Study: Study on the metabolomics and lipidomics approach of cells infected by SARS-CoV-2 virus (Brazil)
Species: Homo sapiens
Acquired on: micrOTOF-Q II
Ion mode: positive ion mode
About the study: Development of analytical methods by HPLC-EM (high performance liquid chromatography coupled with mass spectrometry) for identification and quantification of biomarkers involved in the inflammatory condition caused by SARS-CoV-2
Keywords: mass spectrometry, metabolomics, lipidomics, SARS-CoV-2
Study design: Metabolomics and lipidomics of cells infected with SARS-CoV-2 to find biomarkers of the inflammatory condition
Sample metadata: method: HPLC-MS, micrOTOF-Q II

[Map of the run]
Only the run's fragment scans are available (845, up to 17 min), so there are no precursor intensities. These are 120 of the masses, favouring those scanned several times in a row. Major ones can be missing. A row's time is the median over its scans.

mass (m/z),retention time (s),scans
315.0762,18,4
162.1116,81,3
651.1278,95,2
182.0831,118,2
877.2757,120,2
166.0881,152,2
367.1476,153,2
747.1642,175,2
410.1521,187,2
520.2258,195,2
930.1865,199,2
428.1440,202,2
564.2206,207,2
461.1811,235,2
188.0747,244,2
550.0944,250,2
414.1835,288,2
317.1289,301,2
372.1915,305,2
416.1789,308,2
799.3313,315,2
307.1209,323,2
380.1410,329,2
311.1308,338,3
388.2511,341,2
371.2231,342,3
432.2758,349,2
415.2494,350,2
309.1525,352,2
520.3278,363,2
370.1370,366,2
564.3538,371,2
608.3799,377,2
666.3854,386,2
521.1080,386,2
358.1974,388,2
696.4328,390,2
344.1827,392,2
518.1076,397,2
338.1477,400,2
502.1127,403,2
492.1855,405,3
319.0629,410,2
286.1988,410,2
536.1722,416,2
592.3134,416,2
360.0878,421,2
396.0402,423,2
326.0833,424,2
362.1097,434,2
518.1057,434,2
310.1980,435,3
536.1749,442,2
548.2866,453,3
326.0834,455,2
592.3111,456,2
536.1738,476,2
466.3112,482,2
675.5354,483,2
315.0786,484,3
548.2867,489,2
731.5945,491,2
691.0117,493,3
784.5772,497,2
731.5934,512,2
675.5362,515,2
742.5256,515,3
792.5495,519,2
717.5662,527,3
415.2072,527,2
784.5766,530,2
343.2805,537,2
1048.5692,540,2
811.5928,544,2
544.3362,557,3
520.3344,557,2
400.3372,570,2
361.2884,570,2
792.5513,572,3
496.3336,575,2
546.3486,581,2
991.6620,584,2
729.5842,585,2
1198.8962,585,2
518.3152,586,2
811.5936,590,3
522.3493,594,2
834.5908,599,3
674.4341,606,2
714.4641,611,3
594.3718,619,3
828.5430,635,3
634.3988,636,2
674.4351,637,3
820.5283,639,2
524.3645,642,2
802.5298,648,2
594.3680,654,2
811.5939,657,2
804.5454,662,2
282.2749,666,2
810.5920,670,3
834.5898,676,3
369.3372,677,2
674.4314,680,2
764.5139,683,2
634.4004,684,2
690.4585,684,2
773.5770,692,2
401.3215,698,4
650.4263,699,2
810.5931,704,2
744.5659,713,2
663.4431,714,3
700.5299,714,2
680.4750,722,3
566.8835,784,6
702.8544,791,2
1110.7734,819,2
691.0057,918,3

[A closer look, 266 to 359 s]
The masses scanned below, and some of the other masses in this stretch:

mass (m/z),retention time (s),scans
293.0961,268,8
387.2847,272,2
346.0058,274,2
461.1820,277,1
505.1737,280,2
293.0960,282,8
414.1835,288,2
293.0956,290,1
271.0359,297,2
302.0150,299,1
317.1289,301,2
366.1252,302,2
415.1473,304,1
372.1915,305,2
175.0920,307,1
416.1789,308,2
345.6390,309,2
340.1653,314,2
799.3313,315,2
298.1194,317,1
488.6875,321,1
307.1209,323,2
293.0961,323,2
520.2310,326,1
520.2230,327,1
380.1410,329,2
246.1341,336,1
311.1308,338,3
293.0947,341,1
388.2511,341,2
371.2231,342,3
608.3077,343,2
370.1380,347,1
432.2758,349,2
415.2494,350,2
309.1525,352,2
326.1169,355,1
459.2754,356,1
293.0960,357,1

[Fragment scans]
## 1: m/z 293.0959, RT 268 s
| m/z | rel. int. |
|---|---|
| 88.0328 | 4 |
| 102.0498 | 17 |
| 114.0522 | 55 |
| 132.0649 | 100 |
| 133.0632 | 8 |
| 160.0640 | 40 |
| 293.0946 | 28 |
The ion is C10H17N2O8+. This scan alone may not settle the call.

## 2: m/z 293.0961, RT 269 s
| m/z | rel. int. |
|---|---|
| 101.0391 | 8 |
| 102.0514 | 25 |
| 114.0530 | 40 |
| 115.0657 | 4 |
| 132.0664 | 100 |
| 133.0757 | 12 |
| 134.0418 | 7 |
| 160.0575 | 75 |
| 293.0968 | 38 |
The ion is C10H17N2O8+. This scan alone may not settle the call.

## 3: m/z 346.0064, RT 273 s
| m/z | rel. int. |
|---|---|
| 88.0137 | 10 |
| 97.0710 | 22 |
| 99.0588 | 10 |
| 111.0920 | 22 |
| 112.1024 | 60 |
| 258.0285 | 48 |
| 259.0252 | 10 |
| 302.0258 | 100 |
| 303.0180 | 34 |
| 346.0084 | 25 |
Small ions: 111.0920 C6H11N2+.

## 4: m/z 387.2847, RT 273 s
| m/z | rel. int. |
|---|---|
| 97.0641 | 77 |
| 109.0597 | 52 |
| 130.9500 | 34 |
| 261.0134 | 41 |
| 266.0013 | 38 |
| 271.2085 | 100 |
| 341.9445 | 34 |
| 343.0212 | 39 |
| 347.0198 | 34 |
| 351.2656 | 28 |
Ion formula probably C25H39O3+.

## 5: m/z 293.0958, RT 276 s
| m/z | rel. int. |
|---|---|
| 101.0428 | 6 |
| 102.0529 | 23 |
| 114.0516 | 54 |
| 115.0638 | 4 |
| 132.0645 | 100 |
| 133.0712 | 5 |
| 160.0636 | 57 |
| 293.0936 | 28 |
The ion is C10H17N2O8+. This scan alone may not settle the call.

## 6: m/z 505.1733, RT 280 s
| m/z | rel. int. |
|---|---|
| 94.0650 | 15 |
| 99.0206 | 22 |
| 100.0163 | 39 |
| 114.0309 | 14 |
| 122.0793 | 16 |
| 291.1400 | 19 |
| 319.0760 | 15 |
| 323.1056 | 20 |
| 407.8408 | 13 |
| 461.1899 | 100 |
Small ions: 122.0793 C4H12NO3+, 94.0650 C6H8N+.

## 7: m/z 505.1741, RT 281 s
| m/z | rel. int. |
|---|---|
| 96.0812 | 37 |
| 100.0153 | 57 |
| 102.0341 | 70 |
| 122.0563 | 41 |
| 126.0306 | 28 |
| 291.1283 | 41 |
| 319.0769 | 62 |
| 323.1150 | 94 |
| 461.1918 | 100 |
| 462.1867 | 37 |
Small ions: 102.0341 C7H4N+, 96.0812 C6H10N+.

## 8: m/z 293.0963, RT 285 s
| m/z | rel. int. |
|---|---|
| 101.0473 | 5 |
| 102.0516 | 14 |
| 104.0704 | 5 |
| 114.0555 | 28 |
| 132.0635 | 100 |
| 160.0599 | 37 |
Ion formula probably C10H17N2O8+. This scan alone may not settle the call.

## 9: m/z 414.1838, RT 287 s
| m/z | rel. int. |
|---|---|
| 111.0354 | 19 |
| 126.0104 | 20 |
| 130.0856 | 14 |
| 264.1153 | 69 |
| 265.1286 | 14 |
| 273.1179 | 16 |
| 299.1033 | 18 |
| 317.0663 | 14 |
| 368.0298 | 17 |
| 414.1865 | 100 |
Tentative formulas, best first: C16H33NO9P+ 0.17.

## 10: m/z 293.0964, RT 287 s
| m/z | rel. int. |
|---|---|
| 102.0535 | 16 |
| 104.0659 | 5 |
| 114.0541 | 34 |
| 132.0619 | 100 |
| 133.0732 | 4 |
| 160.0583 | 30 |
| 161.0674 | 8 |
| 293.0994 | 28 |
The ion is C10H17N2O8+. This scan alone may not settle the call.

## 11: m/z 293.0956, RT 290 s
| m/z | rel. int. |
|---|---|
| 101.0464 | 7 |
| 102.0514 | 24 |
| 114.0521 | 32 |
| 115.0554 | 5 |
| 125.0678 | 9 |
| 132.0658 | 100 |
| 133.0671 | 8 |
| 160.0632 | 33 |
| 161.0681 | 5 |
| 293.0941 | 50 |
Likely EDTA, O=C(O)CN(CCN(CC(=O)O)CC(=O)O)CC(=O)O (C10H16N2O8, [M+H]+). Class: Carboxylic acids and derivatives. This scan alone may not settle the call.
Assigned peaks:
- 132.0658: C5H10NO3+
- 160.0632: C9H8N2O+•
- 293.0941: precursor
Chance of each structure for C10H16N2O8 [M+H]+:
- EDTA, O=C(O)CN(CCN(CC(=O)O)CC(=O)O)CC(=O)O, p=0.71
- O=CC(O)N(CCN(CC(=O)O)CC(=O)O)CC(=O)O, p=0.05
- none of these, p=0.24

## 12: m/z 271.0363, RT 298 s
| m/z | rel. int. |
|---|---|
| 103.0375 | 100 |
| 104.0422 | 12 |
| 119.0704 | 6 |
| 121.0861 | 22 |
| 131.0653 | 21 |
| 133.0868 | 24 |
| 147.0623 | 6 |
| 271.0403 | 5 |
Small ions: 103.0375 C4H7O3+. Tentative formulas, best first: C10H11N2O5S+ 0.12.

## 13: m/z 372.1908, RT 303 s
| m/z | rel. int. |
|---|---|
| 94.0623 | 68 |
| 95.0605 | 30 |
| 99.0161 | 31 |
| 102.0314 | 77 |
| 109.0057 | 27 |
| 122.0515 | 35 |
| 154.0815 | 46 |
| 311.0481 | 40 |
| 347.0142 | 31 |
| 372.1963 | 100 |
Small ions: 95.0605 C5H7N2+.

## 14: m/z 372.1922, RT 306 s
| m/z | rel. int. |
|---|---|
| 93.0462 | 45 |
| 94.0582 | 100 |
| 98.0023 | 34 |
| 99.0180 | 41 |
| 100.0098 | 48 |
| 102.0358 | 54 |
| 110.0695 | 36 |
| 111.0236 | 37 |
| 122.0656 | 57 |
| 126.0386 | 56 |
Small ions: 99.0180 C3H3N2O2+.

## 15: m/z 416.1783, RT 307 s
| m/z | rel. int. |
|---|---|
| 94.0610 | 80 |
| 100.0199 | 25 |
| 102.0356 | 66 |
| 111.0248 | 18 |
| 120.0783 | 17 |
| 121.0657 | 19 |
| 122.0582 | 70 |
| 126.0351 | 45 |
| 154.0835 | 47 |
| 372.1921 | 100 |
Losses from the precursor: CO2 to 372.1921.

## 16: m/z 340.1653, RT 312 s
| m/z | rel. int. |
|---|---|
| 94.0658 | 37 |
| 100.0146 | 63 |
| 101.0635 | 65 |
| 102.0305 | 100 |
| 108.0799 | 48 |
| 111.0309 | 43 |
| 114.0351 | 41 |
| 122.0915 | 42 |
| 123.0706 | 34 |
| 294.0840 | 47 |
Small ions: 108.0799 C7H10N+, 94.0658 C6H8N+.

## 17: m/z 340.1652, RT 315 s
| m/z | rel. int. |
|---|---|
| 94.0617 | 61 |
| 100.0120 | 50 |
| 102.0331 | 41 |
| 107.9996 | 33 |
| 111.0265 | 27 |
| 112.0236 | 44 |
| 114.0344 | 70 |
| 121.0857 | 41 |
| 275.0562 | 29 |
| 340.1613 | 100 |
Small ions: 121.0857 C5H13O3+, 102.0331 C7H4N+.

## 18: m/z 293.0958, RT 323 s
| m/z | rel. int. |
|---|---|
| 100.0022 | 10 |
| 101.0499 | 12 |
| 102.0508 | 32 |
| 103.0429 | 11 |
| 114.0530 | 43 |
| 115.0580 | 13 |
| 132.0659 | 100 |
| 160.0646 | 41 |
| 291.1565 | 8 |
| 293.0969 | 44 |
The ion is C10H17N2O8+. This scan alone may not settle the call.

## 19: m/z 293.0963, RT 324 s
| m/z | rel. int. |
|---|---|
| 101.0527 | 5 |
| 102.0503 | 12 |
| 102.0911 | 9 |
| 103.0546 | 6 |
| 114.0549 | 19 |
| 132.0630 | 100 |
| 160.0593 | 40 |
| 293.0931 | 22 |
The ion is C10H17N2O8+. This scan alone may not settle the call.

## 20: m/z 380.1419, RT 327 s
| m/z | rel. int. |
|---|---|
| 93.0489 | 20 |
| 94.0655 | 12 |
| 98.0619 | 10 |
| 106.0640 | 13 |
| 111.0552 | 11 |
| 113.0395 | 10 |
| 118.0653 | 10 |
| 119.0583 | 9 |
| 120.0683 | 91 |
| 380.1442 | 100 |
Small ions: 118.0653 C8H8N+, 111.0552 C5H7N2O+, 94.0655 C6H8N+.

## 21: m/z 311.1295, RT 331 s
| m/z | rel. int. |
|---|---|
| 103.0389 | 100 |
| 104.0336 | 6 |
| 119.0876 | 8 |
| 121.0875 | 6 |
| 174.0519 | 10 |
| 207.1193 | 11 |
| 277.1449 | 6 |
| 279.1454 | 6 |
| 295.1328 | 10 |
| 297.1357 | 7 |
Small ions: 104.0336 C3H6NO3+, 103.0389 C4H7O3+.

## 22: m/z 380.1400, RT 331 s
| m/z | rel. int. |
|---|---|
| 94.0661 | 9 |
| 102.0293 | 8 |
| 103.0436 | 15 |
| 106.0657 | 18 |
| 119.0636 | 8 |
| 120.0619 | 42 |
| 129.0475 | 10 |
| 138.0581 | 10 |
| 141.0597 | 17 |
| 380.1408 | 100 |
Small ions: 106.0657 C7H8N+.

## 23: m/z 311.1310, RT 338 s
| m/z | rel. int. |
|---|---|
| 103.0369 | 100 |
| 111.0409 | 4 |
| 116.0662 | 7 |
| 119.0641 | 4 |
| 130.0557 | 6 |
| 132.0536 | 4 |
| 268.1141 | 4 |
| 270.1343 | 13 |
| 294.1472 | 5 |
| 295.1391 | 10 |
Ion formula probably C12H23O9+. Some main peaks are unassigned, so the spectrum may be mixed.

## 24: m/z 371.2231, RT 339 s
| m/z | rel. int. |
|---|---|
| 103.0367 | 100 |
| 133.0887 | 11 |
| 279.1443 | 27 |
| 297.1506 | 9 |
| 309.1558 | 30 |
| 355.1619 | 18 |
Ion formula probably C16H35O9+. This scan alone may not settle the call. Some main peaks are unassigned, so the spectrum may be mixed.

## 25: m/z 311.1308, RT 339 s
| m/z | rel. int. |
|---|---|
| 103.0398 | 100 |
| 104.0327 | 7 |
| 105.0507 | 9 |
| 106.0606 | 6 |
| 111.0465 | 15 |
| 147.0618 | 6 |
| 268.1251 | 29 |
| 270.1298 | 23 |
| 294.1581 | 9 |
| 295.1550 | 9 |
Losses from the precursor: HNCO to 268.1251. Small ions: 104.0327 C3H6NO3+.

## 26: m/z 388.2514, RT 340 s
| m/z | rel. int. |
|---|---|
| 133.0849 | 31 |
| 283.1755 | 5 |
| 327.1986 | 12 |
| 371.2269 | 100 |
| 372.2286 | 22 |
Likely Octaethylene glycol, OCCOCCOCCOCCOCCOCCOCCOCCO (C16H34O9, [M+NH4]+). Class: Organooxygen compounds.
Assigned peaks:
- 133.0849: C6H13O3+ from *CCOCCOCCO
- 283.1755: C12H27O7+ from *OCCOCCOCCOCCOCCOCCO
- 327.1986: C14H31O8+ from *OCCOCCOCCOCCOCCOCCOCCO
- 371.2269: C16H35O9+
Chance of each structure for C16H34O9 [M+NH4]+:
- Octaethylene glycol, OCCOCCOCCOCCOCCOCCOCCOCCO, p=0.87
- none of these, p=0.13

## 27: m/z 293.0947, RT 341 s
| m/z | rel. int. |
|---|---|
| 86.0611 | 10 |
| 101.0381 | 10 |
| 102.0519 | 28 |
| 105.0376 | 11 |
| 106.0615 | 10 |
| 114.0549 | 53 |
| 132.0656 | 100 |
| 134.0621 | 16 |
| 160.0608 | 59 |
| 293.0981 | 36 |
Likely EDTA, O=C(O)CN(CCN(CC(=O)O)CC(=O)O)CC(=O)O (C10H16N2O8, [M+H]+). Class: Carboxylic acids and derivatives.
Assigned peaks:
- 101.0381: C8H5+
- 114.0549: C5H8NO2+
- 132.0656: C5H10NO3+
- 160.0608: C6H10NO4+ from *CCN(CC(=O)O)CC(=O)O
- 293.0981: precursor
Chance of each structure for C10H16N2O8 [M+H]+:
- EDTA, O=C(O)CN(CCN(CC(=O)O)CC(=O)O)CC(=O)O, p=0.87
- none of these, p=0.13

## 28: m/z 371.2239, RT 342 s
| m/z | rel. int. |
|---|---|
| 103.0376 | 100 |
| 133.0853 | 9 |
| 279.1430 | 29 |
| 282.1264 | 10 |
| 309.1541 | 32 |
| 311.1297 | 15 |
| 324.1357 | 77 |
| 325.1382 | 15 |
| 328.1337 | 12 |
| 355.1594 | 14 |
Comes out with scan 26, and together they fit one molecule, C16H34O9, as [M+NH4]+ there and [M+H]+ here. The ion is then C16H35O9+.

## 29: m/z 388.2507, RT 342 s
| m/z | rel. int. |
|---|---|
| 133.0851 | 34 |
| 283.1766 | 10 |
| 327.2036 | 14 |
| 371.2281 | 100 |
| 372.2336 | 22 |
Likely Octaethylene glycol, OCCOCCOCCOCCOCCOCCOCCOCCO (C16H34O9, [M+NH4]+).
Assigned peaks:
- 133.0851: C6H13O3+ from *CCOCCOCCO
- 283.1766: C15H25NO4+•
- 371.2281: C16H35O9+
Chance of each structure for C16H34O9 [M+NH4]+:
- Octaethylene glycol, OCCOCCOCCOCCOCCOCCOCCOCCO, p=0.88
- none of these, p=0.12

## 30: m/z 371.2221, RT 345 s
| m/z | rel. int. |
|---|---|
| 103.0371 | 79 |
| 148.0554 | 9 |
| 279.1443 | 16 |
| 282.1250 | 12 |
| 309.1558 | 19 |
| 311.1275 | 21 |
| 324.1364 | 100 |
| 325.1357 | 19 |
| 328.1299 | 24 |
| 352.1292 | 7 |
Elutes with scan 26, and the two masses fit one molecule, C16H34O9, as [M+NH4]+ there and [M+H]+ here. The ion is then C16H35O9+.

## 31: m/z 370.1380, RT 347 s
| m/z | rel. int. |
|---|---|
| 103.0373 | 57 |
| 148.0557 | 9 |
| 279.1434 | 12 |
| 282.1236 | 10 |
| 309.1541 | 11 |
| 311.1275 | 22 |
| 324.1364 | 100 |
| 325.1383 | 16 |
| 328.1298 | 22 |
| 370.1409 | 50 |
The ion is C16H21FN3O6+.

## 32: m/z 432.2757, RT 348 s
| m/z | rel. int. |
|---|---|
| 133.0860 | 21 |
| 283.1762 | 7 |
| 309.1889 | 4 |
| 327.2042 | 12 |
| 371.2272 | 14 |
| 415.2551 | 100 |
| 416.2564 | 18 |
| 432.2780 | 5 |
The ion is C18H42NO10+.

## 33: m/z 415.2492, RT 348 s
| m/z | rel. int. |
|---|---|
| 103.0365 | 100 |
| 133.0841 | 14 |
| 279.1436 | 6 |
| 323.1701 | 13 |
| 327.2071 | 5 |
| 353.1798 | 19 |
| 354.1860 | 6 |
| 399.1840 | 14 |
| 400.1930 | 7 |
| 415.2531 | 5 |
Ion formula probably C18H39O10+. May be an in-source fragment. Some main peaks are unassigned, so the spectrum may be mixed.

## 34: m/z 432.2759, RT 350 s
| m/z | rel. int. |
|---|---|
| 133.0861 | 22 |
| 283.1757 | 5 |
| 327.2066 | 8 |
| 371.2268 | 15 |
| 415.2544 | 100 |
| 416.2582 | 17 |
Likely Nonaethylene glycol, OCCOCCOCCOCCOCCOCCOCCOCCOCCO (C18H38O10, [M+NH4]+). Class: Organooxygen compounds.
Assigned peaks:
- 133.0861: C6H13O3+ from *CCOCCOCCO
- 371.2268: C16H35O9+ from *OCCOCCOCCOCCOCCOCCOCCOCCO
- 415.2544: C18H39O10+
Chance of each structure for C18H38O10 [M+NH4]+:
- Nonaethylene glycol, OCCOCCOCCOCCOCCOCCOCCOCCOCCO, p=0.85
- none of these, p=0.15

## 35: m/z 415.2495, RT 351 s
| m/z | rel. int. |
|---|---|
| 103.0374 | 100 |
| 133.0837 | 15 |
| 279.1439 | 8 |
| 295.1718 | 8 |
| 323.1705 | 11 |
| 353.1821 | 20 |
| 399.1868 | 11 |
Comes out with scan 34, and together they fit one molecule, C18H38O10, as [M+NH4]+ there and [M+H]+ here. That would make the ion C18H39O10+.
Assigned peaks:
- 103.0374: C4H7O3+
- 295.1718: C13H27O7+

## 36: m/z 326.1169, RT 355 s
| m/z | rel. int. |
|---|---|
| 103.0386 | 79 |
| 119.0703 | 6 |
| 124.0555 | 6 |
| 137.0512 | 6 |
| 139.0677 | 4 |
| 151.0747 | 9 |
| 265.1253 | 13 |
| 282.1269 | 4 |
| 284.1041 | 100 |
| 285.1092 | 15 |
Small ions: 119.0703 C5H11O3+, 103.0386 C4H7O3+.

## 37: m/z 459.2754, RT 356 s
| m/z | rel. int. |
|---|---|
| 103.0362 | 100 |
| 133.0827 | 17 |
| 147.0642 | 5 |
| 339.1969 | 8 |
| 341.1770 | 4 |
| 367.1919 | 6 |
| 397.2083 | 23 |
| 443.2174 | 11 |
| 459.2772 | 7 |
The ion is C20H43O11+. This scan alone may not settle the call. Some main peaks are unassigned, so the spectrum may be mixed.

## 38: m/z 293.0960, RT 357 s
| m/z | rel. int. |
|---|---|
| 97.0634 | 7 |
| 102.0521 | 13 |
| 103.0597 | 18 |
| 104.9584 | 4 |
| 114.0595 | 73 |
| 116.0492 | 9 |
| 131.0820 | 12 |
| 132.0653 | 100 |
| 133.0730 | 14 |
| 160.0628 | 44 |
Small ions: 132.0653 C5H10NO3+, 116.0492 C8H6N+.

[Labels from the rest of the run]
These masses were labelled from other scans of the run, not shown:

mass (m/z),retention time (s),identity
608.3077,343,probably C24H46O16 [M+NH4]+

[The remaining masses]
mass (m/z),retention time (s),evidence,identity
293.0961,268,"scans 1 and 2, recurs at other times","probably C10H17N2O8+ (perhaps background, or a peak's tail)"
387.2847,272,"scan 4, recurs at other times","tentatively C25H39O3+ (perhaps background, or a peak's tail)"
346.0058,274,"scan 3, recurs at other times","no label (perhaps background, or a peak's tail)"
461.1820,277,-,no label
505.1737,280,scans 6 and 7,no label
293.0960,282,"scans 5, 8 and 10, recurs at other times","probably C10H17N2O8+ (perhaps background, or a peak's tail)"
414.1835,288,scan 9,no label
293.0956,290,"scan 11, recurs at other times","likely EDTA, C10H16N2O8 [M+H]+, usually a lab contaminant (perhaps background, or a peak's tail)"
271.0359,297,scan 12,no label
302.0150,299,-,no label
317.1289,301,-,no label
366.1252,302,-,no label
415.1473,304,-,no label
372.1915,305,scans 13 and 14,no label
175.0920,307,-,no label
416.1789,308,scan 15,no label
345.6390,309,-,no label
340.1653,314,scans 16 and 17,no label
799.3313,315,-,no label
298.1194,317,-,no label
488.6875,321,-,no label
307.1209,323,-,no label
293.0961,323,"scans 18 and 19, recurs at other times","probably C10H17N2O8+ (perhaps background, or a peak's tail)"
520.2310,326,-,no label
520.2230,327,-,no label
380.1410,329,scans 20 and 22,no label
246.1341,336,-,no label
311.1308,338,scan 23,tentatively C12H23O9+ (the spectrum may be mixed)
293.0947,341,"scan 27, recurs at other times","likely EDTA, C10H16N2O8 [M+H]+, usually a lab contaminant (perhaps background, or a peak's tail)"
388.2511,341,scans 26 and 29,"likely Octaethylene glycol, C16H34O9 [M+NH4]+, usually a lab contaminant"
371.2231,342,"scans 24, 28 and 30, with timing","probably [M+H]+ of the molecule that gives 388.2511 (likely Octaethylene glycol), usually a lab contaminant"
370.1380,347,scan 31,probably C16H21FN3O6+
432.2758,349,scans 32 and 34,"likely Nonaethylene glycol, C18H38O10 [M+NH4]+, usually a lab contaminant"
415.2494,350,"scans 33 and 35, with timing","probably [M+H]+ of the molecule that gives 432.2758 (likely Nonaethylene glycol), usually a lab contaminant"
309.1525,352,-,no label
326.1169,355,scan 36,no label
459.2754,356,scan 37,"probably C20H43O11+ (the spectrum may be mixed), in a PEG-type series, so probably a contaminant"
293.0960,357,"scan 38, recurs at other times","no label (perhaps background, or a peak's tail)"

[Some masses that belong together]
- At 341 s, 2 masses probably come from one molecule, likely Octaethylene glycol (C16H34O9), usually a lab contaminant: 388.2511 [M+NH4]+ and 371.2231 [M+H]+.
- At 349 s, 2 masses probably come from one molecule, likely Nonaethylene glycol (C18H38O10), usually a lab contaminant: 432.2758 [M+NH4]+ and 415.2494 [M+H]+.